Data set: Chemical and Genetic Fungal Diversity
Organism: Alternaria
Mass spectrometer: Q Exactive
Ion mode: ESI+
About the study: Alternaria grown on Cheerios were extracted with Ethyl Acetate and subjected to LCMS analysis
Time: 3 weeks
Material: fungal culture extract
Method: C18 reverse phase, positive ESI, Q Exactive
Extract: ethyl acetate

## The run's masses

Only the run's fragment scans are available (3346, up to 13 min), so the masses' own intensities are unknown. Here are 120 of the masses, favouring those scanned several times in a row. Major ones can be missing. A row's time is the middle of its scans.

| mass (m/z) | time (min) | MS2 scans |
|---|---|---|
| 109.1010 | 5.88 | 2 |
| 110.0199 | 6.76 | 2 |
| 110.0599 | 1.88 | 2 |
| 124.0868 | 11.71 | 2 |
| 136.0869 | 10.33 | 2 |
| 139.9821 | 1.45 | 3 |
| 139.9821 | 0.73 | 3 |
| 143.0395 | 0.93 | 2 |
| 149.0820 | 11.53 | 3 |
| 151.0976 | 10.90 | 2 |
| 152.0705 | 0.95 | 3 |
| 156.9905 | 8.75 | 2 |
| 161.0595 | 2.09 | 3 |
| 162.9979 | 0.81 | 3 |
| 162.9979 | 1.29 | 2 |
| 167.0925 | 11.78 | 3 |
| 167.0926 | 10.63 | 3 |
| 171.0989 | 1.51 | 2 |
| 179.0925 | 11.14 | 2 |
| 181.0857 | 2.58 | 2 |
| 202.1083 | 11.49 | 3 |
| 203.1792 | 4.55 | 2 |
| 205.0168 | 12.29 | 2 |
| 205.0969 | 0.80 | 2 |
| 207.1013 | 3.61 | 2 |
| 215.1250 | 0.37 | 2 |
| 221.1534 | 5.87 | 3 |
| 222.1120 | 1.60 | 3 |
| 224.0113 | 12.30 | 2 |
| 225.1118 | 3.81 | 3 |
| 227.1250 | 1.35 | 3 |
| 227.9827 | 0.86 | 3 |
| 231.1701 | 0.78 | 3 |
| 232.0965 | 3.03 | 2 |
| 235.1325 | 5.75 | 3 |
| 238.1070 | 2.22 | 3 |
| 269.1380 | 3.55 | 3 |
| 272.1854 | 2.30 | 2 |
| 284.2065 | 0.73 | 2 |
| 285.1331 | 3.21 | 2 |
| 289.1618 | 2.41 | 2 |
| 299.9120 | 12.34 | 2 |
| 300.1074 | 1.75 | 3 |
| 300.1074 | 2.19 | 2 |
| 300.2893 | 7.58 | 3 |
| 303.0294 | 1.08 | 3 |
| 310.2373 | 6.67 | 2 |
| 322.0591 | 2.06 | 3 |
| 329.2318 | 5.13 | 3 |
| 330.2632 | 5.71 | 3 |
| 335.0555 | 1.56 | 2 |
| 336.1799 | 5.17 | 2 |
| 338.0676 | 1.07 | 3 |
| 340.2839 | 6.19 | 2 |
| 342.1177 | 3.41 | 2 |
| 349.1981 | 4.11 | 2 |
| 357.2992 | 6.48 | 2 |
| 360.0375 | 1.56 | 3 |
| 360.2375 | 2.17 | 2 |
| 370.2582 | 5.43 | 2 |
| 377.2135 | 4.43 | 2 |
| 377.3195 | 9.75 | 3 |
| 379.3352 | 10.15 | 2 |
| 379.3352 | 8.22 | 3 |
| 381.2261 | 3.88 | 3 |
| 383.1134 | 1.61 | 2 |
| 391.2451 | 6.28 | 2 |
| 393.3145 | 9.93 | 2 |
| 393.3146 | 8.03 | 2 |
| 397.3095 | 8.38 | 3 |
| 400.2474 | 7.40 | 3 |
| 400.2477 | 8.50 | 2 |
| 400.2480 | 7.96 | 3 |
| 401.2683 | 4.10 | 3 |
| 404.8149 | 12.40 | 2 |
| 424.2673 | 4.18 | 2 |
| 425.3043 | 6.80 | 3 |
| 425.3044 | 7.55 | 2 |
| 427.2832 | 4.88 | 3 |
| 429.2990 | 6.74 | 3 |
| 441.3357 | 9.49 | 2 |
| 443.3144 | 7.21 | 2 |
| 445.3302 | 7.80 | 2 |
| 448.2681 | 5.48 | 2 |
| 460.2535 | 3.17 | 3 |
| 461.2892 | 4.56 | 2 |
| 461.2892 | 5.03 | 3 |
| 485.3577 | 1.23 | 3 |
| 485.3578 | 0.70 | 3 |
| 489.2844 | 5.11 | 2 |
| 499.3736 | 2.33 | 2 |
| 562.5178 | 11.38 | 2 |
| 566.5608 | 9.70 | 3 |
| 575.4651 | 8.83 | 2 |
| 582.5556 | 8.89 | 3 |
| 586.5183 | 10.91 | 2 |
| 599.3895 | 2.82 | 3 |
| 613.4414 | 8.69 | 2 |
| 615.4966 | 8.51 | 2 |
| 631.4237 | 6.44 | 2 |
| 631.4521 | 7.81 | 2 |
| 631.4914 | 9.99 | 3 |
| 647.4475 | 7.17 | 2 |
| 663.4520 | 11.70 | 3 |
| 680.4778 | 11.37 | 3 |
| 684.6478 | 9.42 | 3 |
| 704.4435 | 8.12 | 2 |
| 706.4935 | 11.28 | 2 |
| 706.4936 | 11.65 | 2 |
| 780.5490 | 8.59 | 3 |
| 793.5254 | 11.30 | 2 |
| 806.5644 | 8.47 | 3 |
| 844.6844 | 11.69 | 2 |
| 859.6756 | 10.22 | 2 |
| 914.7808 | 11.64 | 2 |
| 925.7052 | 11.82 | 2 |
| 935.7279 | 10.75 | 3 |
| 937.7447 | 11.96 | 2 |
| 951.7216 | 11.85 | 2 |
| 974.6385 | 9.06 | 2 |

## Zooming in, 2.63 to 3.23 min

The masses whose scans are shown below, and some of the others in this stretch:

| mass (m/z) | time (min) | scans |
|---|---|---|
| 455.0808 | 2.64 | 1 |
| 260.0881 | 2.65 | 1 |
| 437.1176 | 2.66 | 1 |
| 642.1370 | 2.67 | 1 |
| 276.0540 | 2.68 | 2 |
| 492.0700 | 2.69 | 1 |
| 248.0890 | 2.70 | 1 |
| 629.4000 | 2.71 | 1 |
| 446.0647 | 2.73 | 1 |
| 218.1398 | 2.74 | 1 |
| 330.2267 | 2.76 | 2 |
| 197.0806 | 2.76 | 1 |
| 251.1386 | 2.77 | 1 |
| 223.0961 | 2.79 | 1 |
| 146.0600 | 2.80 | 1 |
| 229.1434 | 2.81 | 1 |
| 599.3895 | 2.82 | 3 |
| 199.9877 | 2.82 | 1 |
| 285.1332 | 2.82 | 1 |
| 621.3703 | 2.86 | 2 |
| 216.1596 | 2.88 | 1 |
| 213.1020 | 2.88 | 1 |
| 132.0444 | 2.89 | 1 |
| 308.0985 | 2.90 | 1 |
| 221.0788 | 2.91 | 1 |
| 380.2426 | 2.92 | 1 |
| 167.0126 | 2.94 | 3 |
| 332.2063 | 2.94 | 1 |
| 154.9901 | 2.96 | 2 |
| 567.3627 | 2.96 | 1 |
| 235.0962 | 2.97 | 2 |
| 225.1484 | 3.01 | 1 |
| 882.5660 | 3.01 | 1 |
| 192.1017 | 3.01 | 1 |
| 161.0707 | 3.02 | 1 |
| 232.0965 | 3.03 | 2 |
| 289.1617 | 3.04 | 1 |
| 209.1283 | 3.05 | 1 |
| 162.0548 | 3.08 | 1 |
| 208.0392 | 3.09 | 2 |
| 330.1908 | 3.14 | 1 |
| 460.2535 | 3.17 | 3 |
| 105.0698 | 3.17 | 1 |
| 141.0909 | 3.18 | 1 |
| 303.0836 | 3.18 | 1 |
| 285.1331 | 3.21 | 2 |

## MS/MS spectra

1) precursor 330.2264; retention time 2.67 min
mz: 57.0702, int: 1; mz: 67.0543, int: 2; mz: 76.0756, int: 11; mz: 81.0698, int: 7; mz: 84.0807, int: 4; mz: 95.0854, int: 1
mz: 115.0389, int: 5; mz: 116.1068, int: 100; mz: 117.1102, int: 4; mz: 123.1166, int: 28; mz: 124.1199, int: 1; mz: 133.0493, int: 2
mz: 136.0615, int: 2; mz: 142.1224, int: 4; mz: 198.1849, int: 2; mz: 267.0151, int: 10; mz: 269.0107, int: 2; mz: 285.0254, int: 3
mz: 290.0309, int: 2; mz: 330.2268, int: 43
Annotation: Ion C17H32NO5+, likely [M+H]+ of C17H31NO5; structure open. Confidence 0.96.
Structure candidates for C17H31NO5 [M+H]+, most likely first: COCCN1C(C)(C)CC(OC(=O)CCCC(=O)O)CC1(C)C (in silico): 9% | COCCN1C(C)(C)CC(OC(=O)CCC(=O)OC)CC1(C)C (in silico): 6% | none of these: 85%
Fragment ions: 76.0756 C3H10NO+ | 81.0698 C6H9+ | 84.0807 C5H10N+ | 115.0389 C5H7O3+ | 116.1068 C6H14NO+ | 123.1166 C9H15+ | 330.2268 C17H32NO5+ precursor

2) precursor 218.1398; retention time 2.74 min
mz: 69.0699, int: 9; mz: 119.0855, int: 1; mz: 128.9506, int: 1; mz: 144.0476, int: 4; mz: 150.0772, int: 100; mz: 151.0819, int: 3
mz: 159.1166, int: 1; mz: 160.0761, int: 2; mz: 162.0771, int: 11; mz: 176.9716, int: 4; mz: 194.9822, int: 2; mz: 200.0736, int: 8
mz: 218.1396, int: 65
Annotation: Ion C11H16N5+, likely [M+H]+ of C11H15N5; structure open. Confidence 0.92.
Structure candidates for C11H15N5 [M+H]+, most likely first: 9-methyl-N-(3-methylbut-2-enyl)purin-6-amine, CC(C)=CCNc1ncnc2c1ncn2C: 18% | N-methyl-N-(3-methylbut-2-enyl)-7H-purin-6-amine, CC(C)=CCN(C)c1ncnc2nc[nH]c12: 10% | CC(C)=CCNc1ncnc2c1cnn2C: 7% | 7-methyl-N-(3-methylbut-2-enyl)purin-6-amine, CC(C)=CCNc1ncnc2ncn(C)c12: 6% | none of these: 59%
Fragment ions: 69.0699 C5H9+ (C6H7N5 lost) | 150.0772 C6H8N5+ (C5H8 lost) | 162.0771 C7H8N5+ (C4H8 lost) | 218.1396 C11H16N5+ precursor

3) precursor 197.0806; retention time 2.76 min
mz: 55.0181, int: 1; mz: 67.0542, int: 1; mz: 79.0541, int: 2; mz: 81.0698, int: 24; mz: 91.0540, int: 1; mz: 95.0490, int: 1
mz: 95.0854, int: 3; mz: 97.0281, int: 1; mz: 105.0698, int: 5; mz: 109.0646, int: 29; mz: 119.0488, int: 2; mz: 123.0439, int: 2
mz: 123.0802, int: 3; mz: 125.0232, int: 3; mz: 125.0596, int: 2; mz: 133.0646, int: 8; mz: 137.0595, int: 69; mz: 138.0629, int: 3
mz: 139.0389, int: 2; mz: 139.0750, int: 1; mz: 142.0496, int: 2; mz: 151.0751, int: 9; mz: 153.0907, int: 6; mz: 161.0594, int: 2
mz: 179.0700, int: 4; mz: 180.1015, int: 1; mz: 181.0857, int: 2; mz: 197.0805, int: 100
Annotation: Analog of Terrein (CCCC1CC(=O)C(=O)C1=O); mass difference +42.0106, +C2H2O. 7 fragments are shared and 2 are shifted. Ion C10H13O4+, neutral C10H12O4. Suggests an acetyl group added. The scaffold is a hypothesis.
Fragment ions: 79.0541 C6H7+ (C4H6O4 lost) | 81.0698 C6H9+ (C4H4O4 lost) | 91.0540 C7H7+ (C3H6O4 lost) | 95.0490 C6H7O+ (C4H6O3 lost) | 109.0646 C7H9O+ (C3H4O3 lost) | 119.0488 C8H7O+ (C2H6O3 lost) | 123.0802 C8H11O+ (C2H2O3 lost) | 133.0646 C9H9O+ (CH2O2 + H2O lost) | 137.0595 C8H9O2+ (C2H4O2 lost) | 151.0751 C9H11O2+ (CH2O2 lost) | 161.0594 C10H9O2+ (2 H2O lost) | 179.0700 C10H11O3+ (H2O lost) | 197.0805 C10H13O4+ precursor

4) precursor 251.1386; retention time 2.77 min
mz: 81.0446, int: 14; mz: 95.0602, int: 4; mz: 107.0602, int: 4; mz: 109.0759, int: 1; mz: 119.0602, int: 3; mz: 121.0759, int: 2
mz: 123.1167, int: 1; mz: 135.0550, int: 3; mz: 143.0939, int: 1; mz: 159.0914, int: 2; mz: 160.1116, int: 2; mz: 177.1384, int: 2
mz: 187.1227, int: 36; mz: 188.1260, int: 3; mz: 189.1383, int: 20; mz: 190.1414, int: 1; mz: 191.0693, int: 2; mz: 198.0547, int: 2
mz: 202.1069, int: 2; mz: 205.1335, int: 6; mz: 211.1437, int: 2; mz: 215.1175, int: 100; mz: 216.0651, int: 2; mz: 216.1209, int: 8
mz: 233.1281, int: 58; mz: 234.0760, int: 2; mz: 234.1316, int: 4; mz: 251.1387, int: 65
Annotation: Ion C13H19N2O3+, likely [M+H]+ of C13H18N2O3; structure open. Confidence 0.83.
Fragment ions: 81.0446 C4H5N2+ (C9H14O3 lost) | 95.0602 C5H7N2+ (C8H12O3 lost) | 107.0602 C6H7N2+ (C7H12O3 lost) | 187.1227 C12H15N2+ (CH2O2 + H2O lost) | 189.1383 C12H17N2+ (CH2O3 lost) | 205.1335 C12H17N2O+ (CH2O2 lost) | 215.1175 C13H15N2O+ (2 H2O lost) | 233.1281 C13H17N2O2+ (H2O lost) | 251.1387 C13H19N2O3+ precursor

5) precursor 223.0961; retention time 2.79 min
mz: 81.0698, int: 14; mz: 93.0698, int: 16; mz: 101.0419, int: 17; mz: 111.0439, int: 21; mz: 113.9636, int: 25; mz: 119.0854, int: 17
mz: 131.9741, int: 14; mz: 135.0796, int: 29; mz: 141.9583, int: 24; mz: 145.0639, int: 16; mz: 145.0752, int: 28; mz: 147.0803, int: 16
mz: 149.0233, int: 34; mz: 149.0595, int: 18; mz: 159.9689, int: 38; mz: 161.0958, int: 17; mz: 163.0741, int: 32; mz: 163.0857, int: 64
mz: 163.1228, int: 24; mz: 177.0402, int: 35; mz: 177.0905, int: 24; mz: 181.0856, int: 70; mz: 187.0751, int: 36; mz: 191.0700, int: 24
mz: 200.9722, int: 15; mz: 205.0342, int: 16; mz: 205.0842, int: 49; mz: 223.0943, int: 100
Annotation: Neutral losses: 2 H2O to 187.0751, C2H2O to 181.0856, CH2O2 to 177.0905, C2H4O2 to 163.0741. Small ions: 119.0854 C9H11+, 111.0439 C6H7O2+, 93.0698 C7H9+, 81.0698 C6H9+.

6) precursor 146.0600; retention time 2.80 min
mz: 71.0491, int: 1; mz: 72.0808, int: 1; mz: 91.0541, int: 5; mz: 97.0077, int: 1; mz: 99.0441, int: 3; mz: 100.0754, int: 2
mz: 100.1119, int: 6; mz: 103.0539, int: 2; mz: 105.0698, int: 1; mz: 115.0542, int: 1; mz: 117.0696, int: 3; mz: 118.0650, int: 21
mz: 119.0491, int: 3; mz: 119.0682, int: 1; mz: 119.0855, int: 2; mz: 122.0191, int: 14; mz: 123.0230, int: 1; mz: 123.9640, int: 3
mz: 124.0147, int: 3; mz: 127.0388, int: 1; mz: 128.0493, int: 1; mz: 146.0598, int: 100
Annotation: Tentative composition C9H8NO+.

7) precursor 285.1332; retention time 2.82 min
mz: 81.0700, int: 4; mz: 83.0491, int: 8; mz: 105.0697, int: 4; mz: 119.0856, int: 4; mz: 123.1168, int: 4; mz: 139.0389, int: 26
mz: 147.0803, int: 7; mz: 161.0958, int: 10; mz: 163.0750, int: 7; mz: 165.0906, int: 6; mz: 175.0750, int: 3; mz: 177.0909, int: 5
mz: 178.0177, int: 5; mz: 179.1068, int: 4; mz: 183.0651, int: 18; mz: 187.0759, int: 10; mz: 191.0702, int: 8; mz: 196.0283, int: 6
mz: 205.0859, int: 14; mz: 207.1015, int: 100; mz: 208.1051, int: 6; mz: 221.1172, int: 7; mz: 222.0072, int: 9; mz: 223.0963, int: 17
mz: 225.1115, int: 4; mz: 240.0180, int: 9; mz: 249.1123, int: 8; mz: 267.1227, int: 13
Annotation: Ion C14H21O6+, likely [M+H]+ of C14H20O6; structure open. Confidence 0.97.
Fragment ions: 81.0700 C6H9+ | 83.0491 C5H7O+ | 139.0389 C7H7O3+ (C7H14O3 lost) | 147.0803 C10H11O+ (C4H10O5 lost) | 161.0958 C11H13O+ (C3H8O5 lost) | 163.0750 C10H11O2+ (C4H10O4 lost) | 165.0906 C10H13O2+ (C4H8O4 lost) | 177.0909 C11H13O2+ (C3H8O4 lost) | 179.1068 C11H15O2+ (C3H6O4 lost) | 183.0651 C9H11O4+ (C5H10O2 lost) | 187.0759 C12H11O2+ | 191.0702 C11H11O3+ | 205.0859 C12H13O3+ | 207.1015 C12H15O3+ (C2H6O3 lost) | 221.1172 C13H17O3+ (CH2O2 + H2O lost) | 223.0963 C12H15O4+ (C2H6O2 lost) | 249.1123 C14H17O4+ (2 H2O lost) | 267.1227 C14H19O5+ (H2O lost)

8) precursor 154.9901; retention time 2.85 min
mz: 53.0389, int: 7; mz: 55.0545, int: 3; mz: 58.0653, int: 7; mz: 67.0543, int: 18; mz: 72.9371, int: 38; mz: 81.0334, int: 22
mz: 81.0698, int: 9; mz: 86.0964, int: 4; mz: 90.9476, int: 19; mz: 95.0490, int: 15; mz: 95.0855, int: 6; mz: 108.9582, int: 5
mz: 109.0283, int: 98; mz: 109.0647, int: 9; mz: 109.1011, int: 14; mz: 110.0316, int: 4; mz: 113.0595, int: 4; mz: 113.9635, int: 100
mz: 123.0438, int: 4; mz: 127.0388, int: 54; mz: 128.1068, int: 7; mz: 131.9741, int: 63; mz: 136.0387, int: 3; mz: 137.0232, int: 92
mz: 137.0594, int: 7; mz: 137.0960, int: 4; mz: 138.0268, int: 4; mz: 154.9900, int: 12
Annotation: Probably not a sample metabolite as such: iron adduct ion, FeC4H7N2O+. Confidence 0.93.

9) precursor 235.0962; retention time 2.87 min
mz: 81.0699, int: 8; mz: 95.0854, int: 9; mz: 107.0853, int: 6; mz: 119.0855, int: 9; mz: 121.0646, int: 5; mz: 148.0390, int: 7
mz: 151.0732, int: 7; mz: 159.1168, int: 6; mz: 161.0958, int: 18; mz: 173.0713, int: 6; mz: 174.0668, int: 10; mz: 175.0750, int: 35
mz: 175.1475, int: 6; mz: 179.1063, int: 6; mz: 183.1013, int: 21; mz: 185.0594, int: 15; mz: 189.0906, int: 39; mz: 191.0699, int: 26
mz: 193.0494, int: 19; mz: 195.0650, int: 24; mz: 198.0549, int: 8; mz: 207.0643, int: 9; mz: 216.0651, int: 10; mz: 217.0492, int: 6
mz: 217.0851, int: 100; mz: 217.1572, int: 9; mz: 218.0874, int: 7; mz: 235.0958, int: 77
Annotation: Ion C13H15O4+, likely [M+H]+ of C13H14O4; structure open. Confidence 0.81.
Fragment ions: 81.0699 C6H9+ (C7H6O4 lost) | 95.0854 C7H11+ (C6H4O4 lost) | 107.0853 C8H11+ (C5H4O4 lost) | 119.0855 C9H11+ (C4H4O4 lost) | 121.0646 C8H9O+ (C5H6O3 lost) | 161.0958 C11H13O+ (C2H2O3 lost) | 175.0750 C11H11O2+ (C2H4O2 lost) | 179.1063 C11H15O2+ (C2O2 lost) | 185.0594 C12H9O2+ | 189.0906 C12H13O2+ (CH2O2 lost) | 191.0699 C11H11O3+ (C2H4O lost) | 193.0494 C10H9O4+ (C3H6 lost) | 195.0650 C10H11O4+ (C3H4 lost) | 207.0643 C11H11O4+ (C2H4 lost) | 217.0851 C13H13O3+ (H2O lost) | 235.0958 C13H15O4+ precursor

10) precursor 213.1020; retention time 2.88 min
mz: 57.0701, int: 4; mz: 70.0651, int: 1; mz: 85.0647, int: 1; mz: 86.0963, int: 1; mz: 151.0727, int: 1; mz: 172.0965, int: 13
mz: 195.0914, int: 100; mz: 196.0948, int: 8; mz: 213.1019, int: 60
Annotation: Ion C13H13N2O+, likely [M+H]+ of C13H12N2O; structure open. Confidence 0.99.
Structure candidates for C13H12N2O [M+H]+, most likely first: Cordysinin C, CC(O)c1nccc2c1[nH]c1ccccc12: 16% | 2-(9H-beta-Carbolin-1-yl)ethanol, OCCc1nccc2c1[nH]c1ccccc12: 10% | none of these: 74%
Fragment ions: 195.0914 C13H11N2+ (H2O lost) | 213.1019 C13H13N2O+ precursor

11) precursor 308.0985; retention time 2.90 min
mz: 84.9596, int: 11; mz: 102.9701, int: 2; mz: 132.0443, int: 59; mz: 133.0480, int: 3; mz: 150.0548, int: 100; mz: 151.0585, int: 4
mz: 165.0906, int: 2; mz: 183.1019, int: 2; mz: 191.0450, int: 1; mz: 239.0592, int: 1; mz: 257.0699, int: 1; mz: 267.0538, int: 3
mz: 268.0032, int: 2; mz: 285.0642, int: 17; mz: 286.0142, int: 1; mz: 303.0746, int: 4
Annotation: Tentative composition C12H14N5O5+. Confidence 0.62.
Fragment ions: 132.0443 C8H6NO+ (C4H8N4O4 lost) | 150.0548 C8H8NO2+ (C4H6N4O3 lost)

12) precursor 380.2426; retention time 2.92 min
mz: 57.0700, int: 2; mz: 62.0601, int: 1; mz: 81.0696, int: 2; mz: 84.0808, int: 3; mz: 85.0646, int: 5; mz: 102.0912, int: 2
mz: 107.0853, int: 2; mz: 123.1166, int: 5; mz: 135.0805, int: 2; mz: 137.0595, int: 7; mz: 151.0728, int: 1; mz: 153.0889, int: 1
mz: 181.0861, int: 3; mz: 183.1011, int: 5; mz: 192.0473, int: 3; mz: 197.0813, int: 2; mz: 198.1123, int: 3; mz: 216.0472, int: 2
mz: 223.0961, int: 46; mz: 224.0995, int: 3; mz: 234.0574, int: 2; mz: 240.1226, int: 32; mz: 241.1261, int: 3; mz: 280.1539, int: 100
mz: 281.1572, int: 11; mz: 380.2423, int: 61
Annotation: Ion C21H34NO5+, likely [M+H]+ of C21H33NO5; structure open. Confidence 0.93.
Structure candidates for C21H33NO5 [M+H]+, most likely first: COc1cc(CCC(=O)OCCN2C(C)(C)CC(O)CC2(C)C)ccc1O (in silico): 12% | none of these: 88%
Fragment ions: 85.0646 C5H9O+ | 123.1166 C9H15+ | 137.0595 C8H9O2+ | 183.1011 C10H15O3+ (C11H19NO2 lost) | 223.0961 C12H15O4+ (C9H19NO lost) | 240.1226 C12H18NO4+ (C9H16O lost) | 280.1539 C15H22NO4+ (C6H12O lost) | 380.2423 C21H34NO5+ precursor

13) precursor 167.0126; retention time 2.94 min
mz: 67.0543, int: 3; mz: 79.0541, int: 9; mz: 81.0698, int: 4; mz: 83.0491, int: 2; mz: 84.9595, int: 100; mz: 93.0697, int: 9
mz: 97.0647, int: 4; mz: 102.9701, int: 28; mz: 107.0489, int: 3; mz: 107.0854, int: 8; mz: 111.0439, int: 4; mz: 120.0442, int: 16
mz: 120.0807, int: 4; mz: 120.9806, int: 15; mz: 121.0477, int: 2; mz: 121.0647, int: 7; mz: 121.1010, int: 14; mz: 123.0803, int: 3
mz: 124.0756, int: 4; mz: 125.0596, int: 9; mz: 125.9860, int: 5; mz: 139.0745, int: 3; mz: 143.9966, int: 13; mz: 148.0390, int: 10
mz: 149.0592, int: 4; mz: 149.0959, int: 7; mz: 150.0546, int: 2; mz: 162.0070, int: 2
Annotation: Probably not a sample metabolite as such: calcium adduct ion, CaC5H7N2O2+. This scan alone may not settle the call. Confidence 0.84.

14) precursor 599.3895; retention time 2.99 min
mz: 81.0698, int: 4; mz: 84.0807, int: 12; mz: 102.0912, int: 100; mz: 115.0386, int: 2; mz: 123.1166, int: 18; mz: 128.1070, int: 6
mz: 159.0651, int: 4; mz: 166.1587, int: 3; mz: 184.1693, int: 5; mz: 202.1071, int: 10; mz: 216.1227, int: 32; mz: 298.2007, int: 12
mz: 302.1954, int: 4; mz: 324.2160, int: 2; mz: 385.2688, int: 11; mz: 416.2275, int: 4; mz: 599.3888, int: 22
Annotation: Formula candidates: C31H55N2O9+, score 0.76. Under C31H55N2O9+: fragment formulas: 416.2275 C20H34NO8+, 385.2688 C20H37N2O5+, 302.1954 C15H28NO5+, 298.2007 C16H28NO4+, 216.1227 C10H18NO4+, 202.1071 C9H16NO4+, 184.1693 C11H22NO+, 159.0651 C7H11O4+, 128.1070 C7H14NO+, 123.1166 C9H15+, 102.0912 C5H12NO+, 84.0807 C5H10N+.

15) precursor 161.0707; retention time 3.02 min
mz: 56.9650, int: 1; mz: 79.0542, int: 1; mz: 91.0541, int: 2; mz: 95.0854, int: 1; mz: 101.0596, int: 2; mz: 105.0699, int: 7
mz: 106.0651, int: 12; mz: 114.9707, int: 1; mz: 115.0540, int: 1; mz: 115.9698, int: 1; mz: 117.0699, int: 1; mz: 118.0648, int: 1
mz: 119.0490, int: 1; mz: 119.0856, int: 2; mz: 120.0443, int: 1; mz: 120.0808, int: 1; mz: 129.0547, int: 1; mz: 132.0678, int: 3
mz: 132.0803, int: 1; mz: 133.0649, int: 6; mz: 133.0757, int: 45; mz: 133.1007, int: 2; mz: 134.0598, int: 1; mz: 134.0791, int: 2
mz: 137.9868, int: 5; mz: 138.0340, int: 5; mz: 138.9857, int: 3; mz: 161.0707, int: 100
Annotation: Ion C9H9N2O+, likely [M+H]+ of C9H8N2O; structure open. Confidence 0.92.
Structure candidates for C9H8N2O [M+H]+, most likely first: N-(1H-indol-3-yl)formamide, O=CNc1c[nH]c2ccccc12: 19% | 4-(1,3-oxazol-5-yl)aniline, Nc1ccc(-c2cnco2)cc1: 4% | none of these: 77%
Fragment ions: 105.0699 C8H9+ (CN2O lost) | 106.0651 C7H8N+ (C2HNO lost) | 133.0757 C8H9N2+ (CO lost) | 161.0707 C9H9N2O+ precursor

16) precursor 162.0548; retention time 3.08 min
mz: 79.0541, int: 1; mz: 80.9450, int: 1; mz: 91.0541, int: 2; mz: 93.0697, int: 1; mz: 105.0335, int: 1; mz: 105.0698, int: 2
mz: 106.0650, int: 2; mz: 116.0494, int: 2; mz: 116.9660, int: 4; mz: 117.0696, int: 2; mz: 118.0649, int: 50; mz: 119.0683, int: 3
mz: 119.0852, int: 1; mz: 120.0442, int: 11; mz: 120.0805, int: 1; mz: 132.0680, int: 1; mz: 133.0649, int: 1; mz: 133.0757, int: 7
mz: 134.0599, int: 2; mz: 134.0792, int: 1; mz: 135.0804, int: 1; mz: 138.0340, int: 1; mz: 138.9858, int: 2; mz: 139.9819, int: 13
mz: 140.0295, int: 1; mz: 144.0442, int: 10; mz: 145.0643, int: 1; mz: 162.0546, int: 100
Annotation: Ion formula C9H8NO2+; adduct and structure open. Confidence 1.00. Class: Indoles and derivatives.
Fragment ions: 106.0650 C7H8N+ (C2O2 lost) | 118.0649 C8H8N+ (CO2 lost) | 120.0442 C7H6NO+ (C2H2O lost) | 144.0442 C9H6NO+ (H2O lost) | 162.0546 C9H8NO2+ precursor

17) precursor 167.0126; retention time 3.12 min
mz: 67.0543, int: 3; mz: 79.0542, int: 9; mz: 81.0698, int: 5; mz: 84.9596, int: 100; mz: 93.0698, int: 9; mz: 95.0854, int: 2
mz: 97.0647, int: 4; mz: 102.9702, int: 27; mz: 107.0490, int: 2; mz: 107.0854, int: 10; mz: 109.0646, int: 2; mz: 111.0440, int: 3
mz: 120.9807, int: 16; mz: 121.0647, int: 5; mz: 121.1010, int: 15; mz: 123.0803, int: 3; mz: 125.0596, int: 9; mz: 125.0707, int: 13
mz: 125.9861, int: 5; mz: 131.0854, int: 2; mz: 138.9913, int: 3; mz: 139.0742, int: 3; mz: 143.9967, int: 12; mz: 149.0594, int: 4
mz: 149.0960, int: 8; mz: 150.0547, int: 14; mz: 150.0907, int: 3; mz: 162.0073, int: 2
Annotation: Reads as inorganic or metal-containing ion. This scan alone may not settle the call. Confidence 0.78.

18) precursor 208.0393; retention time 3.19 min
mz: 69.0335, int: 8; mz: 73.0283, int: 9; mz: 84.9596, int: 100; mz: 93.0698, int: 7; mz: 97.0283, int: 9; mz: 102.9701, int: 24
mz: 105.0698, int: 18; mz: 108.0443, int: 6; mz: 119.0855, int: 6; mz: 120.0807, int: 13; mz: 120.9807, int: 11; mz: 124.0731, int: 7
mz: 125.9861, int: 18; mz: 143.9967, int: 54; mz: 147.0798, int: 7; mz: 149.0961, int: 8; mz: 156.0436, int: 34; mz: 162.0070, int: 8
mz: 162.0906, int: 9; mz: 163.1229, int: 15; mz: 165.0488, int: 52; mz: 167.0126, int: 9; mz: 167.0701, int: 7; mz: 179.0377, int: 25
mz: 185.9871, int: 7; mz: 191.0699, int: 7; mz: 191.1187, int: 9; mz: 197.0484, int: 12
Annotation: Small ions: 73.0283 C3H5O2+, 69.0335 C4H5O+.

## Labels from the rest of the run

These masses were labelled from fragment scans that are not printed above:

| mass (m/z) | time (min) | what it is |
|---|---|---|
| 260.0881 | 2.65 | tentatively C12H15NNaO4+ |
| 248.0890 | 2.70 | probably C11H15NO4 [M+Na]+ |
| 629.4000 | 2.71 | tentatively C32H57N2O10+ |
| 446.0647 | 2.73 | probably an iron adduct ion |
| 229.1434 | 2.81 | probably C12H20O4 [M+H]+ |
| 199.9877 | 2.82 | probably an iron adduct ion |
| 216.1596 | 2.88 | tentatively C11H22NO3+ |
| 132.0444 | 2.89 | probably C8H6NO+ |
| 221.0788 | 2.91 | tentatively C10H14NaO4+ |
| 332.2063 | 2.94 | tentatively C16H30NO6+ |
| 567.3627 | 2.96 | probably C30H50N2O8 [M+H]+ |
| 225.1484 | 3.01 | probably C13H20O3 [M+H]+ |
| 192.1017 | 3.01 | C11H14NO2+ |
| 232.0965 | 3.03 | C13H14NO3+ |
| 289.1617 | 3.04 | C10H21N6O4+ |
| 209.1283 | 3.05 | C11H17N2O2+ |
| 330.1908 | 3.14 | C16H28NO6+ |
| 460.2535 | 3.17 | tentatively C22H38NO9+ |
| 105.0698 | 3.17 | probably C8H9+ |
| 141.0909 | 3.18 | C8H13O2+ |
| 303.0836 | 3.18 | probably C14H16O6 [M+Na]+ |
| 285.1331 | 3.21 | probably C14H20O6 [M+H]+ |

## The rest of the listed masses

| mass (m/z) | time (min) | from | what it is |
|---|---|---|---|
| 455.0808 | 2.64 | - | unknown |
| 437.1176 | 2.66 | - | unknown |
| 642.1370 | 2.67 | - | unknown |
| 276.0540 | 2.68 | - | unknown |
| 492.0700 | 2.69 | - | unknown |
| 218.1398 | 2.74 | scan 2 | probably C11H15N5 [M+H]+ |
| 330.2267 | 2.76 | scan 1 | probably C17H31NO5 [M+H]+ |
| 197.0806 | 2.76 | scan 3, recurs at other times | C10H13O4+ (perhaps background, or a peak's tail) |
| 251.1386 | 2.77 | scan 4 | probably C13H18N2O3 [M+H]+ |
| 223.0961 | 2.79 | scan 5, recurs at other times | unknown (perhaps background, or a peak's tail) |
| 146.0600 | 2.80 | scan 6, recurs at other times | tentatively C9H8NO+ (perhaps background, or a peak's tail) |
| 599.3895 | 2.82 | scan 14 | unknown |
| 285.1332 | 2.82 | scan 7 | probably C14H20O6 [M+H]+ |
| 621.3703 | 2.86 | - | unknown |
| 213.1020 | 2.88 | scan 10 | probably C13H12N2O [M+H]+ |
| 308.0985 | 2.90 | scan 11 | tentatively C12H14N5O5+ |
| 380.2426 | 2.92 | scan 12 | probably C21H33NO5 [M+H]+ |
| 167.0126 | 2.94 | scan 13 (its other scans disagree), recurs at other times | probably a calcium adduct ion (perhaps background, or a peak's tail) |
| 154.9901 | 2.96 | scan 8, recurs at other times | probably an iron adduct ion (perhaps background, or a peak's tail) |
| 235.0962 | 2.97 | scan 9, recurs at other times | probably C13H14O4 [M+H]+ (perhaps background, or a peak's tail) |
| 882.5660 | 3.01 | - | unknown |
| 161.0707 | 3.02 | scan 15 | probably C9H8N2O [M+H]+ |
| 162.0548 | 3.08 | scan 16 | C9H8NO2+ |
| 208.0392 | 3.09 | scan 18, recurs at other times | unknown (perhaps background, or a peak's tail) |